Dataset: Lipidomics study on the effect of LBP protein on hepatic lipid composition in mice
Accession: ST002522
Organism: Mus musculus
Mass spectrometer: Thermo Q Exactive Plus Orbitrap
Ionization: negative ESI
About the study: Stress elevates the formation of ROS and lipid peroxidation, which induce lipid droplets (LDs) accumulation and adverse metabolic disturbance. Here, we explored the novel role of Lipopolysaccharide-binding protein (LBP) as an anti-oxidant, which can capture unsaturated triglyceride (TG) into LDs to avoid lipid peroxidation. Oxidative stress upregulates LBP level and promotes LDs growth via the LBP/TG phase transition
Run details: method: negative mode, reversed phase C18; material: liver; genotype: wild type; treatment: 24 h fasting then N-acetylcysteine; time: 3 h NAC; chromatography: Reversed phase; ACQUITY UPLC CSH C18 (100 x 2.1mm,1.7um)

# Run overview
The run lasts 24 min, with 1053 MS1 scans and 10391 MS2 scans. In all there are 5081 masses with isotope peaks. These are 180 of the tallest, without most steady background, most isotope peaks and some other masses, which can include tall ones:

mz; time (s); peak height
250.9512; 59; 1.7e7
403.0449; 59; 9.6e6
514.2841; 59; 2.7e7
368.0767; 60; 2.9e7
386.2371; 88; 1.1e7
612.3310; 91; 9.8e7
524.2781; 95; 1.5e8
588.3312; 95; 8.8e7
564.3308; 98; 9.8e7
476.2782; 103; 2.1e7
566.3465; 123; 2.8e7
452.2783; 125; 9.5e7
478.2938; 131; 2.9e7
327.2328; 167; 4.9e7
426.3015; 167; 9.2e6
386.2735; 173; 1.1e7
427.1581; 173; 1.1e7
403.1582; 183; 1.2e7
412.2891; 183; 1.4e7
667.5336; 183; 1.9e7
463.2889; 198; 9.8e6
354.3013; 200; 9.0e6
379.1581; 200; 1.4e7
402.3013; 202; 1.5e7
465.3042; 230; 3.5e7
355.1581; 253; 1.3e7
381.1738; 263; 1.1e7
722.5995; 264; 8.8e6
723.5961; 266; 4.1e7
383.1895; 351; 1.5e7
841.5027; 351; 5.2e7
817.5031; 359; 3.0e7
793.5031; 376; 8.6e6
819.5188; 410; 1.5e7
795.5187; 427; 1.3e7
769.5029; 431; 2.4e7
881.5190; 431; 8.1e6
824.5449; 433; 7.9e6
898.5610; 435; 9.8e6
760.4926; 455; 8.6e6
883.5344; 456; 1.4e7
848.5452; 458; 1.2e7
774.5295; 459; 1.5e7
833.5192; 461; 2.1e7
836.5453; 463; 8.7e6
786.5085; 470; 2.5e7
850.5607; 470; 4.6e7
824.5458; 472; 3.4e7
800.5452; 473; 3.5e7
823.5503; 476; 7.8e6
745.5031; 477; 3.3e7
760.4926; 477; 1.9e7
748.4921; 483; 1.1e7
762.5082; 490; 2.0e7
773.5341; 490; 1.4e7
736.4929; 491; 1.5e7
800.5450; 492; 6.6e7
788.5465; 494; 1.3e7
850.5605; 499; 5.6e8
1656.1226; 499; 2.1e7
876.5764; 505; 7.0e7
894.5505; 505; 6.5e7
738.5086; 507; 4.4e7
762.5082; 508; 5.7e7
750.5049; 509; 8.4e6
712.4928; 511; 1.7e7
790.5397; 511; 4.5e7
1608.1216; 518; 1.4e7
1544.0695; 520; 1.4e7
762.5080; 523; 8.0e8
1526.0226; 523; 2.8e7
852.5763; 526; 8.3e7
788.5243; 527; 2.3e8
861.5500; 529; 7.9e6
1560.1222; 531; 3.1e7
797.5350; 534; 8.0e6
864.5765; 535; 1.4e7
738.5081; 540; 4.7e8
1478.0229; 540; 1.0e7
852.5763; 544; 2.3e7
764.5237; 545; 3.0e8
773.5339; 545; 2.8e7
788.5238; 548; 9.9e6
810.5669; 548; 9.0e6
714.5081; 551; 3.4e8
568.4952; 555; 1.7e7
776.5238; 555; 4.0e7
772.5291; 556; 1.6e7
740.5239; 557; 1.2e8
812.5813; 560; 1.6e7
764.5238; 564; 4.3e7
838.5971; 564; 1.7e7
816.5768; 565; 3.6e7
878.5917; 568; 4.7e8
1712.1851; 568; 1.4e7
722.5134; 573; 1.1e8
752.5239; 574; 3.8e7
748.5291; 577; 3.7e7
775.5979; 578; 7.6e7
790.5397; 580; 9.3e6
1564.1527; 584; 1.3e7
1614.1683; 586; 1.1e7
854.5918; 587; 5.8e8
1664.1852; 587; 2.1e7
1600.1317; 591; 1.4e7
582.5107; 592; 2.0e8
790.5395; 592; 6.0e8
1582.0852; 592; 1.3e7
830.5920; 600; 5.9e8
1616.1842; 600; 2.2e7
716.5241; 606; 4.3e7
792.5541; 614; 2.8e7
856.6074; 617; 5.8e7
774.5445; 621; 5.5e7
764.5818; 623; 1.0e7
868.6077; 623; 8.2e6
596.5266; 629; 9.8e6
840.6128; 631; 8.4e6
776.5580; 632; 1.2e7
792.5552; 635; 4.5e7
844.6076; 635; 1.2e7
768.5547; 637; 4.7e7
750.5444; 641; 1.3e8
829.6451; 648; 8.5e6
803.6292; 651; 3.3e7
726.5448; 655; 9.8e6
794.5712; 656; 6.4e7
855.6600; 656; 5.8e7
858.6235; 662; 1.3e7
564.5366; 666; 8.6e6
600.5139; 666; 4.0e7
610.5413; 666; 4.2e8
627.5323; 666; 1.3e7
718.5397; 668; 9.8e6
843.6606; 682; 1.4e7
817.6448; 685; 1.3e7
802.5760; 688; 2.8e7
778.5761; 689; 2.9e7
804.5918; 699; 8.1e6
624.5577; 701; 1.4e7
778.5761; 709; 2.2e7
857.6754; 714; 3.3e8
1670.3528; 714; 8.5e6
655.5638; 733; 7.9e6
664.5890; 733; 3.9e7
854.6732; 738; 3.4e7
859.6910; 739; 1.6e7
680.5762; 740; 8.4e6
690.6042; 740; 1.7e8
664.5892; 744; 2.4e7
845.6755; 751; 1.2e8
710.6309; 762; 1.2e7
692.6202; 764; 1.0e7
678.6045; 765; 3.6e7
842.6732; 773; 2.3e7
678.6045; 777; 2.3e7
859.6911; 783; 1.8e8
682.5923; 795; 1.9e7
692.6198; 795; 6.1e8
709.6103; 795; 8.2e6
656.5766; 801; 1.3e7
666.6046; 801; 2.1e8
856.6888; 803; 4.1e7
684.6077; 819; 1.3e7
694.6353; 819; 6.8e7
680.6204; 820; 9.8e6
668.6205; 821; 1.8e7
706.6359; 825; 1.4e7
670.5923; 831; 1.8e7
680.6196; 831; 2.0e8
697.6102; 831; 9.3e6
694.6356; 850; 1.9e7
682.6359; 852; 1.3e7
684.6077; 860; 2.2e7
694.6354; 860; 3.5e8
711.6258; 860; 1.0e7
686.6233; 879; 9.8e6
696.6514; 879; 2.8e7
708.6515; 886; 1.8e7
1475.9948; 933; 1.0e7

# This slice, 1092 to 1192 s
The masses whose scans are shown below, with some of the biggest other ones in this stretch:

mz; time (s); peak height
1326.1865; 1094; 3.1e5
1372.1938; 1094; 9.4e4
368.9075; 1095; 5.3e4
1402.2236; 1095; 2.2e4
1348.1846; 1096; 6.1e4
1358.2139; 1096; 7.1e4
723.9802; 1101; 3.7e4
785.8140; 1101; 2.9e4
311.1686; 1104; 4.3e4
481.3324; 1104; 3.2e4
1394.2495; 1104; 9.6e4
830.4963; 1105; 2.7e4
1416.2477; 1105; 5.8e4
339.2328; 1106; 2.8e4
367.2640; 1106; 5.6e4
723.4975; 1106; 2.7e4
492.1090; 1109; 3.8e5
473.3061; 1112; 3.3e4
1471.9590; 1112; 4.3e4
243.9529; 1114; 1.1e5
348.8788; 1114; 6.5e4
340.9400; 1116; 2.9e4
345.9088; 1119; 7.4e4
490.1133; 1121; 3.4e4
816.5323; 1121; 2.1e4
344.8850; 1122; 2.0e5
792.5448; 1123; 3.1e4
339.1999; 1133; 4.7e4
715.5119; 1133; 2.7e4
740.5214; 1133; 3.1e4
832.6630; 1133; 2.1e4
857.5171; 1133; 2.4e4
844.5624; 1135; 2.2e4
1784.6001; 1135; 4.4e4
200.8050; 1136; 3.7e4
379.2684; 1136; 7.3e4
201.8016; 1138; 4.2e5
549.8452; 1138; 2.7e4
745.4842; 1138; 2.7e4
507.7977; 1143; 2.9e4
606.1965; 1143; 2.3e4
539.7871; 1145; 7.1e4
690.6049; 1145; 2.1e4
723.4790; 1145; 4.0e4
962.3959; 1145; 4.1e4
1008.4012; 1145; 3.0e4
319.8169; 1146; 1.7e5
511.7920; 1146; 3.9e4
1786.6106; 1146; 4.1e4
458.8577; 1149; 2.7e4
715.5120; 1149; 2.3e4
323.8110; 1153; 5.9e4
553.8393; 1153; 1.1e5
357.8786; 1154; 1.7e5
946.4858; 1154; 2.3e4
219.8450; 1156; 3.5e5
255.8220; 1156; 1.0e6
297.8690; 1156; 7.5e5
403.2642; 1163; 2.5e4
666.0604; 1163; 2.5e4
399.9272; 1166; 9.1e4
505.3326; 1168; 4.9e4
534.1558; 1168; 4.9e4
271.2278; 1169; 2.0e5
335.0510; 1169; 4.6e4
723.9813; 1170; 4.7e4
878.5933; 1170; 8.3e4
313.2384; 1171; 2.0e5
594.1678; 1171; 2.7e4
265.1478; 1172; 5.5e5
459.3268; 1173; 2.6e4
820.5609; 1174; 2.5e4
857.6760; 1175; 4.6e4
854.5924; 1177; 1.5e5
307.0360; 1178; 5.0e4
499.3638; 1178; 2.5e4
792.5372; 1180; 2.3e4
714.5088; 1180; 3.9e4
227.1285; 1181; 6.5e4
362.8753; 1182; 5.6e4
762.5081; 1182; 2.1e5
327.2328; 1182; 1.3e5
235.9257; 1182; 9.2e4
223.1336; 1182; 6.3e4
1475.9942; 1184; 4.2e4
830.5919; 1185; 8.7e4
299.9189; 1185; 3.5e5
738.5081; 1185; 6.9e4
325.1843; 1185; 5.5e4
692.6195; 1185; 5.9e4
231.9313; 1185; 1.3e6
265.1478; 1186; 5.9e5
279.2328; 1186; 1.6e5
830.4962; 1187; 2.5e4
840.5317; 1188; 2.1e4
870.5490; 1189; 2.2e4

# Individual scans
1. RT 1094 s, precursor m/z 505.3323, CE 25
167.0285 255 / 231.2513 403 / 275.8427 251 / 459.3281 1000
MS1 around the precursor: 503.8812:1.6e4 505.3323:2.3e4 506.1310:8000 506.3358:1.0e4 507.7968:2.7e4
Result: Ion formula probably C33H45O4-.

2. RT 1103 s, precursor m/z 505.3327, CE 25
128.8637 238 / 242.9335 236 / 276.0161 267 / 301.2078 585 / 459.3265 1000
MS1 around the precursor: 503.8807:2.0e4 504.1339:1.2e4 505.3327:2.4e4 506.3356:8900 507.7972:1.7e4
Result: Ion formula probably C33H45O4-. This scan alone may not settle the call. Some main peaks are unassigned, so the spectrum may be mixed.

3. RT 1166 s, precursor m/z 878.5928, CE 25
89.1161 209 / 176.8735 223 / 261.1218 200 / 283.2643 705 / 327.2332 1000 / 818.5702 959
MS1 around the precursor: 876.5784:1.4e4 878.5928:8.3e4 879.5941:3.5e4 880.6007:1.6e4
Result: The fragments point to phosphatidylcholine: PC 18:0_22:6, C48H84NO8P, [M+HCOO]-. Double-bond positions are not determined.
Fragment ions:
- 818.5702 C47H81NO8P- (loss of C2H4O2)
- 327.2332 C22H31O2-
- 283.2643 C18H35O2-

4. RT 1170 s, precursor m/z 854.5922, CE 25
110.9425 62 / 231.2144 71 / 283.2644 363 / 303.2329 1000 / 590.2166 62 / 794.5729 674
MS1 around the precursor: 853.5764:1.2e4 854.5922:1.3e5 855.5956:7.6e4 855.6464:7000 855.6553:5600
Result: Fragments are those of a phosphatidylcholine. Mass fits PC 18:0_20:4, C46H84NO8P, as [M+HCOO]-. Double-bond positions are not determined.
Fragment ions:
- 303.2329 C20H31O2-
- 283.2644 C18H35O2-

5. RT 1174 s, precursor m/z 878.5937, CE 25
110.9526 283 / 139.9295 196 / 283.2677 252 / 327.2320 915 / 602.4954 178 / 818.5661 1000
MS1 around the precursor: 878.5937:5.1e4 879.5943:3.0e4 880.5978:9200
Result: Ion formula C49H85NO10P-; adduct and structure open.

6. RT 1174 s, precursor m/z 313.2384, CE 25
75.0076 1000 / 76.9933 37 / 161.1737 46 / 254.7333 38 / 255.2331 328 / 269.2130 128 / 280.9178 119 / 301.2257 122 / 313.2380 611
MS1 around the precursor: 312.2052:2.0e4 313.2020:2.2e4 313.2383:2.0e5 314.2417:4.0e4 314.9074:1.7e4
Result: Ion C18H33O4-, likely [M-H]- of C18H34O4; structure open.

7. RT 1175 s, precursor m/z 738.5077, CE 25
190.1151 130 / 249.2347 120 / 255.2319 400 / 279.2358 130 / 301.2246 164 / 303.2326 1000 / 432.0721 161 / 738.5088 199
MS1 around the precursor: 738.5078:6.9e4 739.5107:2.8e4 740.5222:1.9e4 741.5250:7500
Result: Ion C41H73NO8P-, likely [M-H]- of C41H74NO8P; structure open.
Fragment ions:
- 738.5088 C41H73NO8P- precursor
- 303.2326 C20H31O2-
- 255.2319 C16H31O2-

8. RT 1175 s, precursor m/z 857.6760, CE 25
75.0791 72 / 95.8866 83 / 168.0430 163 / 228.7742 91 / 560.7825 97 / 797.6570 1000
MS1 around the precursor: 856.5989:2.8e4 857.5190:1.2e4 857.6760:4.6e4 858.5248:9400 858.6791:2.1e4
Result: Level 3: SM 42:2;O2 | C47H93N2O6P | [M+HCOO]-.
Fragment ions:
- 168.0430 C4H11NO4P-

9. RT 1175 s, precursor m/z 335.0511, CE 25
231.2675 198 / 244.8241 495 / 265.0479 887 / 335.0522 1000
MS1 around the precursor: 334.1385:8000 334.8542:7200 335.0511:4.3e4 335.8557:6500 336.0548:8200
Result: [M-H]- of C15H10F6O2, probably Bisphenol AF, Oc1ccc(C(c2ccc(O)cc2)(C(F)(F)F)C(F)(F)F)cc1.
Possible structures for C15H10F6O2 [M-H]- (probability):
- Bisphenol AF, Oc1ccc(C(c2ccc(O)cc2)(C(F)(F)F)C(F)(F)F)cc1 0.71
- Oc1ccccc1C(c1ccccc1O)(C(F)(F)F)C(F)(F)F 0.05
- other 0.24
Fragment ions:
- 335.0522 C15H9F6O2- precursor
- 265.0479 C14H8F3O2- (loss of CHF3)

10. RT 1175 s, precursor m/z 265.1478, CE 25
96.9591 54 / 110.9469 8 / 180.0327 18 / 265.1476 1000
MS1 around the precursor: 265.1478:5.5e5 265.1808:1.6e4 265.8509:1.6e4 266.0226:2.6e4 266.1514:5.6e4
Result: Ion formula probably C12H25O4S-.
Possible structures for C12H26O4S [M-H]- (probability):
- Dodecyl sulfate, CCCCCCCCCCCCOS(=O)(=O)O 0.34
- other 0.66
Fragment ions:
- 265.1476 C12H25O4S- precursor
- 96.9591 HO4S- (loss of C12H24)

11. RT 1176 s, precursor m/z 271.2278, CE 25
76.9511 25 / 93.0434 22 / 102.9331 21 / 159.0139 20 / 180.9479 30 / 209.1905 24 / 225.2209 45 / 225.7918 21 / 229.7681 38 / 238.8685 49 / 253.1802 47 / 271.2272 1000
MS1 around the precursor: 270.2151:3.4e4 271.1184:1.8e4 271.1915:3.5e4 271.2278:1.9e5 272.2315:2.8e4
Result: Ion formula probably C16H31O3-.

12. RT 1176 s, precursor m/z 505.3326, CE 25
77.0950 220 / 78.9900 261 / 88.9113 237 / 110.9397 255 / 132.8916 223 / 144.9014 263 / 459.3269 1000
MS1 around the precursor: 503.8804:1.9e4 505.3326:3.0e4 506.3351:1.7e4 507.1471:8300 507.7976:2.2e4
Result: Ion formula probably C33H45O4-. Some main peaks are unassigned, so the spectrum may be mixed.

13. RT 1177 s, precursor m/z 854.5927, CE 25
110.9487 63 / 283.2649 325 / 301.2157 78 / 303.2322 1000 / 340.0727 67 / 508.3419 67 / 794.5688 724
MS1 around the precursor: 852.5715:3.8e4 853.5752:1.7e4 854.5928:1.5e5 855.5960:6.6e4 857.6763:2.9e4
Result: phosphatidylcholine; PC 18:0_20:4; C46H84NO8P; [M+HCOO]-.
Fragment ions:
- 794.5688 C45H81NO8P- (loss of C2H4O2)
- 508.3419 C25H51NO7P-
- 303.2322 C20H31O2-
- 283.2649 C18H35O2-

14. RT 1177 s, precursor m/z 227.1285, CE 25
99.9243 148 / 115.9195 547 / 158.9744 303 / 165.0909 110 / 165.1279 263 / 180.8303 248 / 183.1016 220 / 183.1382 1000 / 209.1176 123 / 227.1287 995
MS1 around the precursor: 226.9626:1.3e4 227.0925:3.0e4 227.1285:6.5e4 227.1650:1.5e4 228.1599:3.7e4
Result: Tentatively the lipid FA 12:2;O2 (C12H20O4, [M-H]-). The spectrum may be mixed.
Fragment ions:
- 227.1287 C12H19O4- precursor
- 209.1176 C12H17O3- (loss of H2O)
- 183.1382 C11H19O2- (loss of CO2)
- 183.1016 C10H15O3- (loss of C2H4O)
- 165.1279 C11H17O- (loss of CH2O3)

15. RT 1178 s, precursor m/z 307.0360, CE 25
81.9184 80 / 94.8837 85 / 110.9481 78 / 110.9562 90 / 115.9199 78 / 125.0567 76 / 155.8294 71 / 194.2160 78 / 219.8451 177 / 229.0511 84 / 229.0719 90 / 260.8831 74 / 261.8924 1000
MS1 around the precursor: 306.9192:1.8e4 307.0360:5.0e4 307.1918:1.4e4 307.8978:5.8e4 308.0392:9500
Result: Likely inorganic or metal-containing ion.

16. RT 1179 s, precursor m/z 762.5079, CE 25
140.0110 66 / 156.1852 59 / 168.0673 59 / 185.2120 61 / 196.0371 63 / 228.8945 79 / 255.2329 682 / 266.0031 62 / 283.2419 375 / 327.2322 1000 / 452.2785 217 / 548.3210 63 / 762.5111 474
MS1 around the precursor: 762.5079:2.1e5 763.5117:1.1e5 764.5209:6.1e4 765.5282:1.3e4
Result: The fragments point to phosphatidylethanolamine: PE 16:0_22:6, C43H74NO8P, [M-H]-. Chain lengths come from the fragments; sn-positions and double-bond positions are open.
Fragment ions:
- 762.5111 C43H73NO8P- precursor
- 452.2785 C21H43NO7P-
- 327.2322 C22H31O2-
- 283.2419 C21H31-
- 255.2329 C16H31O2-
- 196.0371 C5H11NO5P-
- 168.0673 C8H10NO3-
- 140.0110 C2H7NO4P-

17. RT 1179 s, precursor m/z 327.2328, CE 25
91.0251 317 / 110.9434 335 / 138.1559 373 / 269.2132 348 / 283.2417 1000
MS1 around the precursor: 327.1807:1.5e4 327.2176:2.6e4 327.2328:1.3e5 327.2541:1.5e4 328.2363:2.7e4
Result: Ion formula C22H31O2-; adduct and structure open. Possibly formed in the source.

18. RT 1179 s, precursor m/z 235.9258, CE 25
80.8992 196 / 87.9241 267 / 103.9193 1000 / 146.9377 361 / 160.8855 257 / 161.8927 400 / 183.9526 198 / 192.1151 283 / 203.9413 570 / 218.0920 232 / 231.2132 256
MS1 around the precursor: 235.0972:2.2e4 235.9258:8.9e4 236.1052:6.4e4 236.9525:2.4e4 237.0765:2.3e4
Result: Likely inorganic or metal-containing ion.

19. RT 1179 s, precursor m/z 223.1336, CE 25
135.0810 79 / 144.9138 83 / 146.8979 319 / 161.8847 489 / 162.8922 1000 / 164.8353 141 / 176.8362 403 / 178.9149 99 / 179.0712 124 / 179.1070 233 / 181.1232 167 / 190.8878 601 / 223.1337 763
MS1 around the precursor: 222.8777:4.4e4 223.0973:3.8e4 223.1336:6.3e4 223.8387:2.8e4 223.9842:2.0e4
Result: No confident match or formula. The spectrum may be mixed.

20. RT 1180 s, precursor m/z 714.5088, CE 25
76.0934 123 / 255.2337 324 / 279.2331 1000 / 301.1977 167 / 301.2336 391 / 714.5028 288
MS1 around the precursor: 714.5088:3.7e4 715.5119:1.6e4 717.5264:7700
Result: Ion C39H73NO8P-, likely [M-H]- of C39H74NO8P; structure open.
Fragment ions:
- 714.5028 C39H73NO8P- precursor
- 279.2331 C18H31O2-
- 255.2337 C16H31O2-

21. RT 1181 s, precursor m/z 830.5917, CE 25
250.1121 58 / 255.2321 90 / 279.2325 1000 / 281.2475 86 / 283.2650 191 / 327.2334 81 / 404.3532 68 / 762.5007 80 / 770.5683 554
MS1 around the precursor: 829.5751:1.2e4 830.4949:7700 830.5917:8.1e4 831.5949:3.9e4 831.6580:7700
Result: PC 36:2, C44H84NO8P, [M+HCOO]-; phosphatidylcholine by its class-specific fragments.
Fragment ions:
- 770.5683 C43H81NO8P- (loss of C2H4O2)
- 404.3532 C26H46NO2-
- 327.2334 C22H31O2-
- 281.2475 C18H33O2-
- 279.2325 C18H31O2-
- 255.2321 C16H31O2-

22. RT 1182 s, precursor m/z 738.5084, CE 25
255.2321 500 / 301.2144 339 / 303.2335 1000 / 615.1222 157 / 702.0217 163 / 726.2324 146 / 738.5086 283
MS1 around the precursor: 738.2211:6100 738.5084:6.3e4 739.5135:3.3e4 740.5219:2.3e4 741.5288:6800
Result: Ion C41H73NO8P-, likely [M-H]- of C41H74NO8P; structure open. Class: Glycerophospholipids. This scan alone may not settle the call.
Fragment ions:
- 738.5086 C41H73NO8P- precursor
- 303.2335 C20H31O2-
- 255.2321 C16H31O2-

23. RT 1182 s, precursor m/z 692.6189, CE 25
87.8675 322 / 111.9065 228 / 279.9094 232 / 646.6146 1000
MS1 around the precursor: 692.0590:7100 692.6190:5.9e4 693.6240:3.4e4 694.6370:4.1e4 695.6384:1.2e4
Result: Ion formula probably C43H82NO5-.
Fragment ions:
- 646.6146 C42H80NO3- (loss of CH2O2)

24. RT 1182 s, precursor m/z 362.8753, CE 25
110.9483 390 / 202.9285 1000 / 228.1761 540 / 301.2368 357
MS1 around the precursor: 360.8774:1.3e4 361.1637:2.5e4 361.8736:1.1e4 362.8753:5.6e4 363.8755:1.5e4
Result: Likely inorganic or metal-containing ion. This scan alone may not settle the call.

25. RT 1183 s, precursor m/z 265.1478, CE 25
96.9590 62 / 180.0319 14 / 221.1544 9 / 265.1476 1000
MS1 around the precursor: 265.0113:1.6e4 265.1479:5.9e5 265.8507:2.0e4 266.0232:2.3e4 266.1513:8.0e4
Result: Ion formula probably C12H25O4S-.

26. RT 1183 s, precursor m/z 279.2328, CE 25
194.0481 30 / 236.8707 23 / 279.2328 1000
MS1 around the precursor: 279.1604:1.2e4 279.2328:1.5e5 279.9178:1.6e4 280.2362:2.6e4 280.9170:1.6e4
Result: Ion formula probably C18H31O2-. This scan alone may not settle the call.

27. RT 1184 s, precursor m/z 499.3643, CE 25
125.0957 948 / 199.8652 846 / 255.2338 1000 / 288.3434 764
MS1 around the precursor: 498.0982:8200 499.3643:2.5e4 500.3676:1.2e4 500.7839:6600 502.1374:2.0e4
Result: Ion formula probably C28H51O7-. Some main peaks are unassigned, so the spectrum may be mixed.

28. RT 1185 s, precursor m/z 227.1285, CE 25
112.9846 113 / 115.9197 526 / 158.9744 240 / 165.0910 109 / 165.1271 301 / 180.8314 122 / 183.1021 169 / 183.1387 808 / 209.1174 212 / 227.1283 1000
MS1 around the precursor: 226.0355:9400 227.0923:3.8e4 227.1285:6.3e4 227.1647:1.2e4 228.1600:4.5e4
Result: Tentatively the lipid FA 12:2;O2 (C12H20O4, [M-H]-). The spectrum may be mixed.

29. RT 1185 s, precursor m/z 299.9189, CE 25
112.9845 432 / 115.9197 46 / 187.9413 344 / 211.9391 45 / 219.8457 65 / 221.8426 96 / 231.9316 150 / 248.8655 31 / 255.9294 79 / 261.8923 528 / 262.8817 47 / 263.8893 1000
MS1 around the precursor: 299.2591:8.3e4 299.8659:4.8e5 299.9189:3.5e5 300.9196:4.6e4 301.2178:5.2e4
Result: Likely inorganic or metal-containing ion. The spectrum may be mixed.

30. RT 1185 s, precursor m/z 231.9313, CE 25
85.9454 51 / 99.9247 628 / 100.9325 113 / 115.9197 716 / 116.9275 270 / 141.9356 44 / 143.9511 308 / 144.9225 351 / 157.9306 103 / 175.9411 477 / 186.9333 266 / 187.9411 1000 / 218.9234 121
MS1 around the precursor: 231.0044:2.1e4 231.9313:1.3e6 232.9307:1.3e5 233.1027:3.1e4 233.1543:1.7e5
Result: Likely inorganic or metal-containing ion.

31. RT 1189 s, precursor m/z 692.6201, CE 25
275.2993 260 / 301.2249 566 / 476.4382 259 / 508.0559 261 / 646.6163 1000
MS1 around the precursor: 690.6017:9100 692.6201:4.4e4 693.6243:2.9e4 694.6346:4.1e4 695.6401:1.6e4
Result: Ion formula C43H82NO5-; adduct and structure open.

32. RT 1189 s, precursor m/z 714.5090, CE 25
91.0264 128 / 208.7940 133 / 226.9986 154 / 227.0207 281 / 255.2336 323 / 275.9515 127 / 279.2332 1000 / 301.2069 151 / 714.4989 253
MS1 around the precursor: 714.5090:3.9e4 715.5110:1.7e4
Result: Probably PE 34:2, C39H74NO8P, as [M-H]-. This scan alone may not settle the call.
Fragment ions:
- 714.4989 C39H73NO8P- precursor
- 279.2332 C18H31O2-
- 255.2336 C16H31O2-

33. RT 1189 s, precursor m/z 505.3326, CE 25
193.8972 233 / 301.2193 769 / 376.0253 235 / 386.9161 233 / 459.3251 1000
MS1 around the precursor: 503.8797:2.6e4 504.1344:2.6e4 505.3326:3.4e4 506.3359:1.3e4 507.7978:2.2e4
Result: Ion formula probably C33H45O4-.

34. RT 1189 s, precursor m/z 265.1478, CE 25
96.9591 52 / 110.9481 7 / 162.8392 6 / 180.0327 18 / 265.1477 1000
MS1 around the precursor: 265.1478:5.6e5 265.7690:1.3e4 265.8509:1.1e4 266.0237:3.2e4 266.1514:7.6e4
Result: Ion formula probably C12H25O4S-.
Fragment ions:
- 265.1477 C12H25O4S- precursor
- 96.9591 HO4S- (loss of C12H24)

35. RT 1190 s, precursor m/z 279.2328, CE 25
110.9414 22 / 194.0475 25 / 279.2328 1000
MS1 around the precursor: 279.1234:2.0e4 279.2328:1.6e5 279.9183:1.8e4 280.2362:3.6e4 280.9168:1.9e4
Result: Ion formula probably C18H31O2-. Possibly formed in the source.

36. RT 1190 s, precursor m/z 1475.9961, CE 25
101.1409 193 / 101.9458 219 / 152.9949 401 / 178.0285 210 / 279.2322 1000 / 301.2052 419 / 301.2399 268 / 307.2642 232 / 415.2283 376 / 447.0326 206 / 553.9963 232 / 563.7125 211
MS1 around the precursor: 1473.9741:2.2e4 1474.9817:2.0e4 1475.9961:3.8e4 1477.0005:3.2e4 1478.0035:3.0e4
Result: Ion formula probably C83H145O17P2-.
Fragment ions:
- 447.0326 C16H16O13P-
- 415.2283 C28H31O3-
- 307.2642 C20H35O2-
- 279.2322 C18H31O2-
- 152.9949 C3H6O5P-

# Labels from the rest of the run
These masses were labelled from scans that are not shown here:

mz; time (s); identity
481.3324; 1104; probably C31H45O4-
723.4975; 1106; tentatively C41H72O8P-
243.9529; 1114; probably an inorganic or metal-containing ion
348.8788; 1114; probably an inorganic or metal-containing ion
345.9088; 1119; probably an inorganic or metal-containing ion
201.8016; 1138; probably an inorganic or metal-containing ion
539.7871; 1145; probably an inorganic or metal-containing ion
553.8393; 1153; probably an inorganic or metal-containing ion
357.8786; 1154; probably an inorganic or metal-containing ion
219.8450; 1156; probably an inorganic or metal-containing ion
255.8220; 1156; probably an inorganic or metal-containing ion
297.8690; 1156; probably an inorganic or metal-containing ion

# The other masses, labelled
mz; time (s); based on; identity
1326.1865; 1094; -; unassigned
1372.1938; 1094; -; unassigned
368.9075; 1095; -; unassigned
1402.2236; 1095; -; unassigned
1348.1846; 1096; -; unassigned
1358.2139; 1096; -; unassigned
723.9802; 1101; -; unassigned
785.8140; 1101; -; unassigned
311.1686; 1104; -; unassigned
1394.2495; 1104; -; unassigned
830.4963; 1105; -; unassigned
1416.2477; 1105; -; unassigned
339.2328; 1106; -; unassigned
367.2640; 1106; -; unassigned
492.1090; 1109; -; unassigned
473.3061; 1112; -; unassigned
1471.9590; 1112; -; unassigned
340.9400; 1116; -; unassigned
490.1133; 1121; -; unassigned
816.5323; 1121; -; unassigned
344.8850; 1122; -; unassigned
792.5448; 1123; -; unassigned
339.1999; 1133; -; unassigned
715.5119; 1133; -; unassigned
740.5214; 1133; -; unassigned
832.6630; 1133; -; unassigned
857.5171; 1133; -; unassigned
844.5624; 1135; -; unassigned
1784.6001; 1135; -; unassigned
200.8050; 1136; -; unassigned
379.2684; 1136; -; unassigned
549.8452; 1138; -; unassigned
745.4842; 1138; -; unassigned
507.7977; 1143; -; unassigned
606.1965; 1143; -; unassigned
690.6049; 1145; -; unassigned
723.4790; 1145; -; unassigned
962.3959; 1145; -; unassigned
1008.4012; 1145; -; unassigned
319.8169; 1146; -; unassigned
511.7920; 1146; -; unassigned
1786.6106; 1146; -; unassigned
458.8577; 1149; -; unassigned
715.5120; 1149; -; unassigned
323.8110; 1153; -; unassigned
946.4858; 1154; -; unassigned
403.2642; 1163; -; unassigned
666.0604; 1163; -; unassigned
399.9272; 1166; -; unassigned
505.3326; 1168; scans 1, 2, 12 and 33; tentatively C33H45O4-
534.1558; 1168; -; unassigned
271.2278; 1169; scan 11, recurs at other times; tentatively C16H31O3- (perhaps background, or a peak's tail)
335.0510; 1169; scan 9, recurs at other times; likely Bisphenol AF, C15H10F6O2 [M-H]-, usually a lab contaminant (perhaps background, or a peak's tail)
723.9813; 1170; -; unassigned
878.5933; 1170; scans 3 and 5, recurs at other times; PC 18:0_22:6, C48H84NO8P [M+HCOO]- (perhaps background, or a peak's tail)
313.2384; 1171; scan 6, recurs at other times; probably C18H34O4 [M-H]- (perhaps background, or a peak's tail)
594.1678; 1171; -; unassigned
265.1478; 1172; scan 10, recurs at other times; tentatively C12H25O4S- (perhaps background, or a peak's tail)
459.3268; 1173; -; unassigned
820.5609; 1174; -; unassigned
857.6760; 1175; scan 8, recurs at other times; SM 42:2;O2, C47H93N2O6P [M+HCOO]- (perhaps background, or a peak's tail)
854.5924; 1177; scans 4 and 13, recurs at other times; PC 18:0_20:4, C46H84NO8P [M+HCOO]- (perhaps background, or a peak's tail)
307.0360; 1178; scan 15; probably an inorganic or metal-containing ion
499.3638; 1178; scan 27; tentatively C28H51O7- (the spectrum may be mixed)
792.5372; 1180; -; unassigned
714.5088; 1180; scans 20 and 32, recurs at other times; likely PE 34:2, C39H74NO8P [M-H]- (perhaps background, or a peak's tail)
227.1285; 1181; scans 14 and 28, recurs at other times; tentatively FA 12:2;O2, C12H20O4 [M-H]- (the spectrum may be mixed) (perhaps background, or a peak's tail)
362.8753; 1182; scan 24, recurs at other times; probably an inorganic or metal-containing ion (perhaps background, or a peak's tail)
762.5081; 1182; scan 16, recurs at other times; PE 16:0_22:6, C43H74NO8P [M-H]- (perhaps background, or a peak's tail)
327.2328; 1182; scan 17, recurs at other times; probably C22H31O2- (perhaps background, or a peak's tail)
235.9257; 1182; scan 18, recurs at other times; probably an inorganic or metal-containing ion (perhaps background, or a peak's tail)
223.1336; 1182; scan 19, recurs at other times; unassigned (perhaps background, or a peak's tail)
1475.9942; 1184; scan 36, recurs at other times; tentatively C83H145O17P2- (perhaps background, or a peak's tail)
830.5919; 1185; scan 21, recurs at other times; PC 36:2, C44H84NO8P [M+HCOO]- (perhaps background, or a peak's tail)
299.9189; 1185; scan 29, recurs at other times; probably an inorganic or metal-containing ion (perhaps background, or a peak's tail)
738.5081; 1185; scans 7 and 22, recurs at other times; probably C41H74NO8P [M-H]- (perhaps background, or a peak's tail)
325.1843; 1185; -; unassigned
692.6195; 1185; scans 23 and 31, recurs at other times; tentatively C43H82NO5- (perhaps background, or a peak's tail)
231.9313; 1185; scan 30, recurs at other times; probably an inorganic or metal-containing ion (perhaps background, or a peak's tail)
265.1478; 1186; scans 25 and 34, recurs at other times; tentatively C12H25O4S- (perhaps background, or a peak's tail)
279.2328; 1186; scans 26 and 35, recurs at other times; tentatively C18H31O2- (perhaps background, or a peak's tail)
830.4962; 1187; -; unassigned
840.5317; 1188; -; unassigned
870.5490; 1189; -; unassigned